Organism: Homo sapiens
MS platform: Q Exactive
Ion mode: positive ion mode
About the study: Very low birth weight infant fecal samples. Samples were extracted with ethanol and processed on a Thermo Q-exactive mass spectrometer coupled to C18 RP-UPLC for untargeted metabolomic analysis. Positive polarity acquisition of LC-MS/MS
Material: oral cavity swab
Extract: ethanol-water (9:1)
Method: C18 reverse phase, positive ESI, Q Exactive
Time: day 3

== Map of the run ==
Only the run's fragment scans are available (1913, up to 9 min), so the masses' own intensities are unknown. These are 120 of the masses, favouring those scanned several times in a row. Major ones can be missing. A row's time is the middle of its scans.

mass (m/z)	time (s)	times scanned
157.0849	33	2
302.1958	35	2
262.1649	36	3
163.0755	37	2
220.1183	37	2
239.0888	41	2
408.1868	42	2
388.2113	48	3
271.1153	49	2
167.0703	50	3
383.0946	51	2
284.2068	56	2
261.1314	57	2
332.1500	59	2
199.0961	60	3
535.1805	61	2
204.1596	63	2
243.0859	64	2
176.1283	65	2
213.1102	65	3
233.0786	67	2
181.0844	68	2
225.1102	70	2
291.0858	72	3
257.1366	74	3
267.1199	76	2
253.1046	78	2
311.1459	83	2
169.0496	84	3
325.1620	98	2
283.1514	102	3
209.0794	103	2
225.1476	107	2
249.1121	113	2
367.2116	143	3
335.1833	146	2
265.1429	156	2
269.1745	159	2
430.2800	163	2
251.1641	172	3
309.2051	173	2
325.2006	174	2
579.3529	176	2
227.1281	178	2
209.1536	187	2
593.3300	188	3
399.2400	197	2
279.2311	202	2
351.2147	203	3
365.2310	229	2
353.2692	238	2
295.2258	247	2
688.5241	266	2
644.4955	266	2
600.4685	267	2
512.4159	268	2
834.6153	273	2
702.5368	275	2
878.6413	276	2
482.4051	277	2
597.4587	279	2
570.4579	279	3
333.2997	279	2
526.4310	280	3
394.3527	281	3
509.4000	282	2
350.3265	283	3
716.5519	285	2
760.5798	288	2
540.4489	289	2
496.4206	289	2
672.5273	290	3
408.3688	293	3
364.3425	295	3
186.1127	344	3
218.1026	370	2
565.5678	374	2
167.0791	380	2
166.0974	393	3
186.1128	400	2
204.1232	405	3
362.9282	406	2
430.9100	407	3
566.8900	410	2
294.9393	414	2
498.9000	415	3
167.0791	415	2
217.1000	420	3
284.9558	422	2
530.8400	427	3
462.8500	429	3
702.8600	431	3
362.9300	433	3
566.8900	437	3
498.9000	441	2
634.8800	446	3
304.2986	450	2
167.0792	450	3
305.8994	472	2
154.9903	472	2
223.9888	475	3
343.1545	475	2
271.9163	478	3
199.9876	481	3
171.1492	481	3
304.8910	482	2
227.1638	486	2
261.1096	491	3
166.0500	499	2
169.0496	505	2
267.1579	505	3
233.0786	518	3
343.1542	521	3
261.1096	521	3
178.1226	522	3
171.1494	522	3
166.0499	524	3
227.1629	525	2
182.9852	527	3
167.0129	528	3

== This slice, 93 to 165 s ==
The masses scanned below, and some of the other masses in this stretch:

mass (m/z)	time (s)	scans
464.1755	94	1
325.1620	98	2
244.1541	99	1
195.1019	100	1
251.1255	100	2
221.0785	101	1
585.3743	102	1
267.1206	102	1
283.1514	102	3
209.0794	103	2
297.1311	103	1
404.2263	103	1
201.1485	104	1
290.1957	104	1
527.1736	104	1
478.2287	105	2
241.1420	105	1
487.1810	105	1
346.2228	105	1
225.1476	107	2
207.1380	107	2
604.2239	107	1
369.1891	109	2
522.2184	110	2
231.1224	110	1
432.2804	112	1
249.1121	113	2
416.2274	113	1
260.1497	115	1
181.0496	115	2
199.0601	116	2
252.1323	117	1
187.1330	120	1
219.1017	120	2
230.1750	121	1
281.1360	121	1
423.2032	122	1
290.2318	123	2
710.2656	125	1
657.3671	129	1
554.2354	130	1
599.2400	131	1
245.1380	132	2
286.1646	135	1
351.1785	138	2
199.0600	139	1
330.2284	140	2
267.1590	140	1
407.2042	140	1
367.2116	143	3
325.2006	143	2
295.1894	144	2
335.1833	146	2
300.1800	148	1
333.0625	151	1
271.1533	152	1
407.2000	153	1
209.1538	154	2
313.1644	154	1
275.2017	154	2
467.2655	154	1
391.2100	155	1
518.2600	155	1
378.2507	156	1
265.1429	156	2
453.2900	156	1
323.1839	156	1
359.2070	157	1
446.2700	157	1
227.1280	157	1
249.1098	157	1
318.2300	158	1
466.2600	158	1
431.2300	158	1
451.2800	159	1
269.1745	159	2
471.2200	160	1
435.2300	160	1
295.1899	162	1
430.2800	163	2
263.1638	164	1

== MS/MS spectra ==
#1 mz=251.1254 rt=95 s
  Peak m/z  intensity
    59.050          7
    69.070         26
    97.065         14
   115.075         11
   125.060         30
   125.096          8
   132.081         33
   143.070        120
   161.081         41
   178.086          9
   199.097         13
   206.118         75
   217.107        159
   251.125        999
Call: Tentative composition C12H20NaO4+.

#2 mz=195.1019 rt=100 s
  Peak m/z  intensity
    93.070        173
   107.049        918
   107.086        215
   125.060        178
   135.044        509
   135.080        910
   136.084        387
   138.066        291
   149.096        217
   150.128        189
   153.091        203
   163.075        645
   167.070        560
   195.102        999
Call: Neutral losses: C2H4 to 167.070, CH4O to 163.075, CH2O2 to 149.096, C2H4O2 to 135.080. Ion C11H15O3+, likely [M+H]+ of C11H14O3; structure open.

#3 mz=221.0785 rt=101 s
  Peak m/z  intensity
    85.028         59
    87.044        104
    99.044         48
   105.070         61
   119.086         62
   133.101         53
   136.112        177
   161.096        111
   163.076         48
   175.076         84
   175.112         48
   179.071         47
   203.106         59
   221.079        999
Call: Ion C10H14NaO4+, likely [M+Na]+ of C10H14O4; structure open. A better scan would help confirm this.

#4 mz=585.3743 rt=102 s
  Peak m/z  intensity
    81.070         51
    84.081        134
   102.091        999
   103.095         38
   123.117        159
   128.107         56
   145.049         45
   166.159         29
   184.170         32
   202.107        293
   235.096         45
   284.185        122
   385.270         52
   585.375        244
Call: Tentative composition C30H53N2O9+.
Possible structures for C30H52N2O9 [M+H]+ (probability): CC1(C)CC(OC(=O)CCC(=O)OC2CC(C)(C)N(CCOC(=O)CCC(=O)O)C(C)(C)C2)CC(C)(C)N1CCO (in silico) (0.10); none of these (0.90)

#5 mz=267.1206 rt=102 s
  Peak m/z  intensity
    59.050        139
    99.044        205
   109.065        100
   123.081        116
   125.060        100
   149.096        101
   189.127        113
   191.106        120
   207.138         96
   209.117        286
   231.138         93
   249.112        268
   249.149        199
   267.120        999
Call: Ion C12H20NaO5+, likely [M+Na]+ of C12H20O5; structure open.

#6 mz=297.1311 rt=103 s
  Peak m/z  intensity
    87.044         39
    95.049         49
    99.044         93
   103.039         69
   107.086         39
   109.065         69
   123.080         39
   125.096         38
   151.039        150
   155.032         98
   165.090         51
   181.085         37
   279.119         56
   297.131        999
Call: Neutral losses: C5H8O4 to 165.090. Small ions: 107.086 C8H11+, 103.039 C4H7O3+, 87.044 C4H7O2+. Formula: undetermined. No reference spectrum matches.

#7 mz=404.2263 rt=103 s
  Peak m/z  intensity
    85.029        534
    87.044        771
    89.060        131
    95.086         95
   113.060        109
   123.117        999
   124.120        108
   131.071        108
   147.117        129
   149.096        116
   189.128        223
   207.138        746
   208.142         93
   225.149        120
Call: [M+NH4]+ of C19H30O8; a weak lead is CC(=O)C=C(O)C1=C(C)CC(OC2OC(CO)C(O)C(O)C2O)CC1(C)C or something close to it. Class: Prenol lipids.
Possible structures for C19H30O8 [M+NH4]+ (probability): CC(=O)C=C(O)C1=C(C)CC(OC2OC(CO)C(O)C(O)C2O)CC1(C)C (0.30); CC(=O)C=CC12OC1(C)CC(OC1OC(CO)C(O)C(O)C1O)CC2(C)C (0.05); Citroside A, CC(=O)C=C=C1C(C)(C)CC(O)CC1(C)OC1OC(CO)C(O)C(O)C1O (0.04); none of these (0.61)

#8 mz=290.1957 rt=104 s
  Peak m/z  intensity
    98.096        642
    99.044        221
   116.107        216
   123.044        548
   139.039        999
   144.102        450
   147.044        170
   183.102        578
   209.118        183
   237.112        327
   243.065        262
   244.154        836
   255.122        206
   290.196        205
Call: Neutral losses: C2H6O to 244.154. Tentative composition C14H28NO5+. A better scan would help confirm this.

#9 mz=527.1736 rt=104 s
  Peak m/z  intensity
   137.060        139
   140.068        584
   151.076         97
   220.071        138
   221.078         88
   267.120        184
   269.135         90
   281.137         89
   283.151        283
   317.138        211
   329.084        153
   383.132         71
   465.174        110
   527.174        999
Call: Tentative composition C22H32NaO13+.

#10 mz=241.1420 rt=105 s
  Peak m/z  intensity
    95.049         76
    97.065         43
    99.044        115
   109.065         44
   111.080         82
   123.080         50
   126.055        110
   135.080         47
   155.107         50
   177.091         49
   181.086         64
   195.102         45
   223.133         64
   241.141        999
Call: Neutral losses: H2O to 223.133. Formula: undetermined. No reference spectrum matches.

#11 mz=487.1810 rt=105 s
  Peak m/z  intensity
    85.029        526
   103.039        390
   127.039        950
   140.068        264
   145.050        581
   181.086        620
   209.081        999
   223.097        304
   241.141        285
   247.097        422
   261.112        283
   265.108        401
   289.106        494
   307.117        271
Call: Neutral losses: C6H12O6 to 307.117. Small ions: 103.039 C4H7O3+, 85.029 C4H5O2+. Formula: undetermined. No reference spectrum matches.

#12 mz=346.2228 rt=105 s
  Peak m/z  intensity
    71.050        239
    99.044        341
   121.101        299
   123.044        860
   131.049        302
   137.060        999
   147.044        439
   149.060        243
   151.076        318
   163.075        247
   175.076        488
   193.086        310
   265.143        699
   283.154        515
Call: Ion C17H32NO6+, likely [M+NH4]+ of C17H28O6; structure open.

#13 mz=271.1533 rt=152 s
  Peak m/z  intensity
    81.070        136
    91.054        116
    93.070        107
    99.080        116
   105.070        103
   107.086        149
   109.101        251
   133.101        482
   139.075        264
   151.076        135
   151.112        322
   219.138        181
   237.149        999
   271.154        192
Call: Neutral losses: C6H10O5 to 109.101. Tentative composition C14H23O5+. A better scan would help confirm this.

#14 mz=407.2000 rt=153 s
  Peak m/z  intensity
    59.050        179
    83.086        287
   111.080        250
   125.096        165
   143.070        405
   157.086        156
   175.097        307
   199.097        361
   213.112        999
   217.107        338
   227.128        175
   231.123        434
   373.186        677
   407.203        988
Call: Small ions: 83.086 C6H11+, 59.050 C3H7O+. Formula: undetermined. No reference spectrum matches.

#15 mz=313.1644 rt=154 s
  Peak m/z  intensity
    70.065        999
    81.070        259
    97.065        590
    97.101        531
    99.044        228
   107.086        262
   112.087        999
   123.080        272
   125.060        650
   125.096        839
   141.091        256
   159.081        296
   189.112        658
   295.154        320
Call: Neutral losses: H2O to 295.154. Small ions: 107.086 C8H11+, 97.101 C7H13+, 81.070 C6H9+, 70.065 C4H8N+. Formula: undetermined. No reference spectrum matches.

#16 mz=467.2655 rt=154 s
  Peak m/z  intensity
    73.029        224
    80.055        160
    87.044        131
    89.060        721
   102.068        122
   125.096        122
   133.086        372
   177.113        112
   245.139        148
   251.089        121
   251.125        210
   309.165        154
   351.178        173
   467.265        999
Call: Tentative composition C23H40NaO8+.

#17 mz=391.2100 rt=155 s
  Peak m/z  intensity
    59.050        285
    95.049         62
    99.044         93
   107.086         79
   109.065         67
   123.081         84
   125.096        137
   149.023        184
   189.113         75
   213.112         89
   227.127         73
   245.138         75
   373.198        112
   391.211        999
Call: Neutral losses: H2O to 373.198. Tentative composition C22H31O6+. A better scan would help confirm this.

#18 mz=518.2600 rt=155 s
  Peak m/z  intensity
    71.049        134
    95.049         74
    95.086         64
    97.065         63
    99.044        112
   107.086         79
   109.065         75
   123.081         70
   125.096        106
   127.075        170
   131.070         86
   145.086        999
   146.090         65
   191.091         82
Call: Ion C24H40NO11+, likely [M+NH4]+ of C24H36O11; structure open. A better scan would help confirm this.

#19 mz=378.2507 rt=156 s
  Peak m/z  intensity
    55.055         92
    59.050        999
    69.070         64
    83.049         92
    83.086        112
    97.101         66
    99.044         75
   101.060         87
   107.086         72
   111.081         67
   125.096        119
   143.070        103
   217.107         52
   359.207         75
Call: Ion C18H36NO7+, likely [M+NH4]+ of C18H32O7; structure open.

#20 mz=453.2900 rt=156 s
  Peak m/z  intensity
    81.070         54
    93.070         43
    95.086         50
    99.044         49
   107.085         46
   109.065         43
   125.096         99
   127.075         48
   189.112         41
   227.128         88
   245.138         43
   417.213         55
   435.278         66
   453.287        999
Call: Neutral losses: H2O to 435.278. Small ions: 107.085 C8H11+, 95.086 C7H11+, 93.070 C7H9+, 81.070 C6H9+. Formula candidates: C23H41N4O3S+ 0.25. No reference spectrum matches.

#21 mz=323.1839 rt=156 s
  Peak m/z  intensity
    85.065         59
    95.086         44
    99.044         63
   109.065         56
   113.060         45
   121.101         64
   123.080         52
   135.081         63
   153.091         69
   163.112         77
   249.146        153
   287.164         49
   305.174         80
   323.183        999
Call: Neutral losses: H2O to 305.174, 2 H2O to 287.164. Small ions: 95.086 C7H11+. Formula candidates: C16H28NaO5+ 0.11. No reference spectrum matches.

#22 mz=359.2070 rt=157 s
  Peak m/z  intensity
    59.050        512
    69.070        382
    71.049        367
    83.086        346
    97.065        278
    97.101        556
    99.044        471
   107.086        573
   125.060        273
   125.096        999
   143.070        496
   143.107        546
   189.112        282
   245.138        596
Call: Ion C18H31O7+, likely [M+H]+ of C18H30O7; structure open. A better scan would help confirm this.

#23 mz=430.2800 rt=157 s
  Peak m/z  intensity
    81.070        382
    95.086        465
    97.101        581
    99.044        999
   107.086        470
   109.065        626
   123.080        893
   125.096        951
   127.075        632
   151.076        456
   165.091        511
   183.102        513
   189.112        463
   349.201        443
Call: Ion C22H40NO7+, likely [M+NH4]+ of C22H36O7; structure open.

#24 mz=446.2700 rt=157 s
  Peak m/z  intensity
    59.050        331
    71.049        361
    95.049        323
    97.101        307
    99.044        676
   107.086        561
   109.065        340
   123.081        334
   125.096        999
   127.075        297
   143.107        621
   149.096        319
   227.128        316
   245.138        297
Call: Small ions: 107.086 C8H11+, 97.101 C7H13+, 71.049 C4H7O+, 59.050 C3H7O+. Formula candidates: C26H40NO3S+ 0.11. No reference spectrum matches.

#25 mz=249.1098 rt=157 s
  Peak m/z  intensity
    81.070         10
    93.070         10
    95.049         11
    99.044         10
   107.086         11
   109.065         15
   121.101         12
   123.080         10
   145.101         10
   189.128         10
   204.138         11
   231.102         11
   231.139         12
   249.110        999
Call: Ion C12H18NaO4+, likely [M+Na]+ of C12H18O4; structure open.

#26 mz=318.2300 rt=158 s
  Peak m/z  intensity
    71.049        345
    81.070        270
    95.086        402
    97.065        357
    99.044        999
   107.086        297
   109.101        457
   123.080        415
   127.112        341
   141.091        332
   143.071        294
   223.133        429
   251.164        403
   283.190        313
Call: Small ions: 109.101 C8H13+, 107.086 C8H11+, 95.086 C7H11+, 81.070 C6H9+. Formula: undetermined. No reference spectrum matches.

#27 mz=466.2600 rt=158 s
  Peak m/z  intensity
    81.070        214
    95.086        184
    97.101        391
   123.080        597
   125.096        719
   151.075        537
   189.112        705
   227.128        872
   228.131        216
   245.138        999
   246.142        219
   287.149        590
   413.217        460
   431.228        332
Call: Small ions: 97.101 C7H13+, 95.086 C7H11+, 81.070 C6H9+. Formula: undetermined. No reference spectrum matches.

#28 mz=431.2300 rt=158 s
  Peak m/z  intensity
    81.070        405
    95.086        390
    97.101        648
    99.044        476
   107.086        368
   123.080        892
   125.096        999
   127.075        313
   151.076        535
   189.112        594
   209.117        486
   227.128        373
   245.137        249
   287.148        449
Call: Ion C21H35O9+, likely [M+H]+ of C21H34O9; structure open. A better scan would help confirm this.

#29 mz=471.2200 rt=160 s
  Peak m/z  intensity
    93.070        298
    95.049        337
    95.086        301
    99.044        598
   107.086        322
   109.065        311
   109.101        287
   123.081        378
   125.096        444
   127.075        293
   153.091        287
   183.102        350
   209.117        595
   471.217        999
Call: Tentative composition C21H36NaO10+.

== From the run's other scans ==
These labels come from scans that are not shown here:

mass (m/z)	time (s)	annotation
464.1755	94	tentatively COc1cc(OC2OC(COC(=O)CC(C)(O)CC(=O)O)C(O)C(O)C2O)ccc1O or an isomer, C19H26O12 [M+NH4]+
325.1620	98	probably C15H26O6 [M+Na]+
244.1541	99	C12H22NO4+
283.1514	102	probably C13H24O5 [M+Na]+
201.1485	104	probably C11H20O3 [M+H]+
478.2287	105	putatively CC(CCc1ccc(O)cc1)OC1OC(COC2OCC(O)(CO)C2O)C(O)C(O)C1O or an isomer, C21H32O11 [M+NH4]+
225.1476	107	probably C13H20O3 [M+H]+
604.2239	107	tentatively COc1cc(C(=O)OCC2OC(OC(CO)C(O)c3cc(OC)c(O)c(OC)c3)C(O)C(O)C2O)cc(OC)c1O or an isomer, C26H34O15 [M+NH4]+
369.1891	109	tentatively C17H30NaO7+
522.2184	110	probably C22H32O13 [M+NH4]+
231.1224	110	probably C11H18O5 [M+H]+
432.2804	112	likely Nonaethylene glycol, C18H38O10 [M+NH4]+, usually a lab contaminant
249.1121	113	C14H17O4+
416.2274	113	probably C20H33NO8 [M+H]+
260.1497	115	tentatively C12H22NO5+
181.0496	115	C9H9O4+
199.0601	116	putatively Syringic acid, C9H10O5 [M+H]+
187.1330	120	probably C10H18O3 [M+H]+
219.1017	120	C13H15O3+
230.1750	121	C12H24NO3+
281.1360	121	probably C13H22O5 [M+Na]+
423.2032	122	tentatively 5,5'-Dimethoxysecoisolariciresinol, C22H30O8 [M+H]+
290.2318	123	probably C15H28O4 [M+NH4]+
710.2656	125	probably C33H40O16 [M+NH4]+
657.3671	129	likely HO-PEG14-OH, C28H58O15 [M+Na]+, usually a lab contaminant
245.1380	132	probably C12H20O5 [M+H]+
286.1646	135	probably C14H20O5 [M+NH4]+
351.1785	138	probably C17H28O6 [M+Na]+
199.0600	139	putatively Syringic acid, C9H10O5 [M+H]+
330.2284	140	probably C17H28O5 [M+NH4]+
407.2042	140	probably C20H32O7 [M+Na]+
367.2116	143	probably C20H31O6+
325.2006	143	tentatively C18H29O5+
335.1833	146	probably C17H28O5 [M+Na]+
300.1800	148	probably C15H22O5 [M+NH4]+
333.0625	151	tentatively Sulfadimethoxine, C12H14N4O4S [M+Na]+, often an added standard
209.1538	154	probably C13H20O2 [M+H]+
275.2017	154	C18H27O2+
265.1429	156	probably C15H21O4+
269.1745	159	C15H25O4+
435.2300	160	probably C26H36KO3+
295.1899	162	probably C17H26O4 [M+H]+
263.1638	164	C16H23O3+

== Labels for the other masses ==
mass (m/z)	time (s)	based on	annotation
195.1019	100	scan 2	probably C11H14O3 [M+H]+
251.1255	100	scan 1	tentatively C12H20NaO4+
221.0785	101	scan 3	probably C10H14O4 [M+Na]+
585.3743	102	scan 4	tentatively C30H53N2O9+
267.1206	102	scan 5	probably C12H20O5 [M+Na]+
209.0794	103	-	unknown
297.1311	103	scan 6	unknown
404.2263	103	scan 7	tentatively CC(=O)C=C(O)C1=C(C)CC(OC2OC(CO)C(O)C(O)C2O)CC1(C)C or an isomer, C19H30O8 [M+NH4]+
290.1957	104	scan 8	tentatively C14H28NO5+
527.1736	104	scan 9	tentatively C22H32NaO13+
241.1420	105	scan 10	unknown
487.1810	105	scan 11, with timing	probably [M+H-H2O]+ of the molecule that gives 522.2184 (C22H32O13)
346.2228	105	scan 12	probably C17H28O6 [M+NH4]+
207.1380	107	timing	probably [M+H-H2O]+ of the molecule that gives 225.1476 (C13H20O3)
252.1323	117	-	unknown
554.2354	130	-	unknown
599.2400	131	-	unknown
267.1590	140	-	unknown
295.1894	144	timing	probably [M+H-H2O]+ of the molecule that gives 330.2284 (C17H28O5)
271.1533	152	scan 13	tentatively C14H23O5+
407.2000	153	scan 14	unknown
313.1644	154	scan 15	unknown
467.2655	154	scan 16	tentatively C23H40NaO8+
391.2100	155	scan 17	tentatively C22H31O6+
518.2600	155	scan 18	probably C24H36O11 [M+NH4]+
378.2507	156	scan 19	probably C18H32O7 [M+NH4]+
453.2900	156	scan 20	unknown
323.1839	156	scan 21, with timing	probably [M+H-2H2O]+ of the molecule that gives 359.2070 (C18H30O7)
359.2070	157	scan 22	probably C18H30O7 [M+H]+
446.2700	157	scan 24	unknown
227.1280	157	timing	probably [M+H]+ of the molecule that gives 249.1098 (C12H18O4)
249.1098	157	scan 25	probably C12H18O4 [M+Na]+
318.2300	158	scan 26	unknown
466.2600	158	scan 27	unknown
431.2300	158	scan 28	probably C21H34O9 [M+H]+
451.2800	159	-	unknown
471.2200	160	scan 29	tentatively C21H36NaO10+
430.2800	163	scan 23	probably C22H36O7 [M+NH4]+

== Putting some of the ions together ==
- At 107 s, 2 masses probably come from one molecule, C13H20O3: 225.1476 [M+H]+ and 207.1380 [M+H-H2O]+.
- At 110 s, 2 masses probably come from one molecule, C22H32O13: 522.2184 [M+NH4]+ and 487.1810 [M+H-H2O]+.
- At 140 s, 2 masses probably come from one molecule, C17H28O5: 330.2284 [M+NH4]+ and 295.1894 [M+H-H2O]+.
- At 157 s, 2 masses probably come from one molecule, C18H30O7: 359.2070 [M+H]+ and 323.1839 [M+H-2H2O]+.
- At 157 s, 2 masses probably come from one molecule, C12H18O4: 249.1098 [M+Na]+ and 227.1280 [M+H]+.